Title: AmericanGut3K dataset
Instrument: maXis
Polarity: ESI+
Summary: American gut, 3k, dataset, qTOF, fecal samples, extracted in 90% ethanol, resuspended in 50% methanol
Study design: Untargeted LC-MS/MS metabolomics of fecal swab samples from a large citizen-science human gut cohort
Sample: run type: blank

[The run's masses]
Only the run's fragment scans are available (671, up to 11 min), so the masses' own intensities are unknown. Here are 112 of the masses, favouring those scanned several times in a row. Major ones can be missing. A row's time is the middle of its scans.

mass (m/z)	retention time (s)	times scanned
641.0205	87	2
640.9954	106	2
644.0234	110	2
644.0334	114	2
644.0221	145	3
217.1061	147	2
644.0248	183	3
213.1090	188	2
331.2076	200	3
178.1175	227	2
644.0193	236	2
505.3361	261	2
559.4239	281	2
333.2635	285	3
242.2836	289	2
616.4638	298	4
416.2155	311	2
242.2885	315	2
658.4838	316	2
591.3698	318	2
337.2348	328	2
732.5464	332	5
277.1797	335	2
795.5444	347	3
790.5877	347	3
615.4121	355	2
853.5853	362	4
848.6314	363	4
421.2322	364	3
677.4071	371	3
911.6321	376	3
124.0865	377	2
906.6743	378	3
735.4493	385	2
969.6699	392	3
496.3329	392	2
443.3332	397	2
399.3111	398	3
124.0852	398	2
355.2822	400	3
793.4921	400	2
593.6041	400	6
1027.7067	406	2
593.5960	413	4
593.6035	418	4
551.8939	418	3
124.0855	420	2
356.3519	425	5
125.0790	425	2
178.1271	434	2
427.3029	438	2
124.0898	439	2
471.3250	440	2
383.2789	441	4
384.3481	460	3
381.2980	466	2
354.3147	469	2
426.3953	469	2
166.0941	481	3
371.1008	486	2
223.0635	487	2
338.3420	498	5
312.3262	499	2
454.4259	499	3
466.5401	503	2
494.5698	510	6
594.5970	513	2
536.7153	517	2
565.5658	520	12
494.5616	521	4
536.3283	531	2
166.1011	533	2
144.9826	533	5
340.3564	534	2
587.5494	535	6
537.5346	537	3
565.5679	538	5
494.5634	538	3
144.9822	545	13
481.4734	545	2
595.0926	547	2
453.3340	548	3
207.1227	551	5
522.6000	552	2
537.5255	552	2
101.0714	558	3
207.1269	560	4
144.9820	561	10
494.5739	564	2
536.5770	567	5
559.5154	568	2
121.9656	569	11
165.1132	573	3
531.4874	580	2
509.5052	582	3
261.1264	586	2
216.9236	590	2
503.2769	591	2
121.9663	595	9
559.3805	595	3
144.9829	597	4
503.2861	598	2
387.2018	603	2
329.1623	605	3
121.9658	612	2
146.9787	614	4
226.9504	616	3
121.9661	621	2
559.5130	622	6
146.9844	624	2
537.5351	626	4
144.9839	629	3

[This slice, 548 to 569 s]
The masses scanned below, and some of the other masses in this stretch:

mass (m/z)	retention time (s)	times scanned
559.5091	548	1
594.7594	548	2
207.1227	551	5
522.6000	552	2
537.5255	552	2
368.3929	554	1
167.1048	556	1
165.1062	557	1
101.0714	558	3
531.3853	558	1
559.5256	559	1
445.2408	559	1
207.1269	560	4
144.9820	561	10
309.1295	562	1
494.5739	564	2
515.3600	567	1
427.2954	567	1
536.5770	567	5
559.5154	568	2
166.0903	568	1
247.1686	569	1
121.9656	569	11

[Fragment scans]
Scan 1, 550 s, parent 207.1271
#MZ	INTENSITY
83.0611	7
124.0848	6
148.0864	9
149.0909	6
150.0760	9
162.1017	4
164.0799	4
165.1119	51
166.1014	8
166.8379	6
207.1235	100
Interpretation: No annotation.

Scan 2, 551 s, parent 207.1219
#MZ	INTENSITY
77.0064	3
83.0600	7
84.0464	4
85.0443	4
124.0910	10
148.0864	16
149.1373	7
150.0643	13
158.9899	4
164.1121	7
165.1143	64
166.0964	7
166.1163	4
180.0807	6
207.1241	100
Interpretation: Low-mass fragments fit 166.0964 C8H12N3O+, 83.0600 C4H7N2+.

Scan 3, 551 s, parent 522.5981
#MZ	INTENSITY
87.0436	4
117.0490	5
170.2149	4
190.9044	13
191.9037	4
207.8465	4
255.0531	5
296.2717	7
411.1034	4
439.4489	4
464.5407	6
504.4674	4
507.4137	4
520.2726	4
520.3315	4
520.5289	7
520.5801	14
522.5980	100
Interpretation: Tentative composition C36H76N+.

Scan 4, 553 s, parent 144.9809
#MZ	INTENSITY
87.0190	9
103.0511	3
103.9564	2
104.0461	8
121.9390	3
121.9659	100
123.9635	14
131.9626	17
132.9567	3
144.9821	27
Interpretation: Likely inorganic or metal-containing ion. Estimated probability 0.80.

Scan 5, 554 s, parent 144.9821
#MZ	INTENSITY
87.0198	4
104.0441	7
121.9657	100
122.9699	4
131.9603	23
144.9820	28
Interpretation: Likely inorganic or metal-containing ion. Estimated probability 0.80.

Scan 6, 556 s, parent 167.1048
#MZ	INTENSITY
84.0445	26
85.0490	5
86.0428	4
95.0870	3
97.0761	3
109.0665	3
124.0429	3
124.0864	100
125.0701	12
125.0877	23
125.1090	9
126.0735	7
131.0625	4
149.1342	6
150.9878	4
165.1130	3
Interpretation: Unassigned.

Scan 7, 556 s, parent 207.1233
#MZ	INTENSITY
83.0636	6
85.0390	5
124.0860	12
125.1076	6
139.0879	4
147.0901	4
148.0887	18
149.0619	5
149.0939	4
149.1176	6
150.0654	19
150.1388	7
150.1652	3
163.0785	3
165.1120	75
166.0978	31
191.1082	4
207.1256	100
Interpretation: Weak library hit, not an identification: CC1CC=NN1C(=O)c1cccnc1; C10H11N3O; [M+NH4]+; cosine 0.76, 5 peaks. Candidate ion formulas, none certain: C10H15N4O+, score 0.48. Neutral losses: C2H2O to 165.1120. Low-mass fragments fit 149.1176 C7H17O3+, 125.1076 C7H13N2+, 124.0860 C6H10N3+, 85.0390 C3H5N2O+.

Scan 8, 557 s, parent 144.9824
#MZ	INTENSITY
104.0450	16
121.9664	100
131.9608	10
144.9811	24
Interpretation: Likely inorganic or metal-containing ion. Estimated probability 0.80.

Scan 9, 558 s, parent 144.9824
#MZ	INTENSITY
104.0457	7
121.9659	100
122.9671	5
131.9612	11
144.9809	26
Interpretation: Likely inorganic or metal-containing ion. Estimated probability 0.80.

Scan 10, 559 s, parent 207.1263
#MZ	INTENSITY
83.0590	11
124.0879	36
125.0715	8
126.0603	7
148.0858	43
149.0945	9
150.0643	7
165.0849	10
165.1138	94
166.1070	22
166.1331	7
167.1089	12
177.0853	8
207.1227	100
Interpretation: C10H15N4O+; most likely C10H14N4O as [M+H]+. No structure assigned. Estimated probability 0.83.
Annotated peaks: 125.0715 C6H9N2O+ (C4H6N2 lost); 148.0858 C8H10N3+ (C2H5NO lost); 165.1138 C8H13N4+ (C2H2O lost); 207.1227 C10H15N4O+ precursor

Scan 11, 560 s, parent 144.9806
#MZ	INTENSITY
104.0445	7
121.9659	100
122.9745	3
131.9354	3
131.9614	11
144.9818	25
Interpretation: Likely inorganic or metal-containing ion. Estimated probability 0.80.

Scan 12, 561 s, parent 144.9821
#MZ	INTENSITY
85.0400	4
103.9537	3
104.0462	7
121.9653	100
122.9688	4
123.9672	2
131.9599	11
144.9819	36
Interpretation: Likely inorganic or metal-containing ion. Estimated probability 0.80.

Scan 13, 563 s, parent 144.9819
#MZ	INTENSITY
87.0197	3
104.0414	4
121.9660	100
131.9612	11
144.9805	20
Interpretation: Likely inorganic or metal-containing ion. Estimated probability 0.80.

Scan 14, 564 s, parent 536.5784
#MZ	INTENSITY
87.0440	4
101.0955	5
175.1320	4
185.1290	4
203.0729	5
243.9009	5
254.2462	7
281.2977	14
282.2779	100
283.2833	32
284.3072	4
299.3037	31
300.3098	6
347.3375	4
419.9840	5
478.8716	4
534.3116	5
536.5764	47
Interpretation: Tentative composition C36H74NO+. A better scan would help confirm this. Estimated probability 0.82.
Annotated peaks: 101.0955 C6H13O+; 254.2462 C16H32NO+; 282.2779 C18H36NO+; 536.5764 C36H74NO+ precursor
Chance of each structure for C36H73NO [M+H]+: 16-methyl-N-(16-methylheptadecyl)heptadecanamide, CC(C)CCCCCCCCCCCCCCCNC(=O)CCCCCCCCCCCCCCC(C)C (10%); N-octadecyloctadecan-1-imine oxide, CCCCCCCCCCCCCCCCCC=[N+]([O-])CCCCCCCCCCCCCCCCCC (9%); N-octadecyloctadecanamide, CCCCCCCCCCCCCCCCCCNC(=O)CCCCCCCCCCCCCCCCC (6%); other (75%)

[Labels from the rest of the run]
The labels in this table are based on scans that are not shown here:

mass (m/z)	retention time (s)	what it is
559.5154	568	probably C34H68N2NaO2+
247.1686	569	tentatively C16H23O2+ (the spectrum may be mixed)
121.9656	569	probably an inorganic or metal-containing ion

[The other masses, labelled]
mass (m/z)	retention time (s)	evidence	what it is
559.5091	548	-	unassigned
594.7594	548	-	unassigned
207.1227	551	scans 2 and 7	unassigned
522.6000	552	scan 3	tentatively C36H76N+
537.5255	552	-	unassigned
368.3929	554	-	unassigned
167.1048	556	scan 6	unassigned
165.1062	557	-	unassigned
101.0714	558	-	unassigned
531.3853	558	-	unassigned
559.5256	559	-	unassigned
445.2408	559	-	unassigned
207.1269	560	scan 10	probably C10H14N4O [M+H]+
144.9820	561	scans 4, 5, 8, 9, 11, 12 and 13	probably an inorganic or metal-containing ion
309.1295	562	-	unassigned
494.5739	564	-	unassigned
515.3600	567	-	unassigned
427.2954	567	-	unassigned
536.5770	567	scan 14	tentatively C36H74NO+
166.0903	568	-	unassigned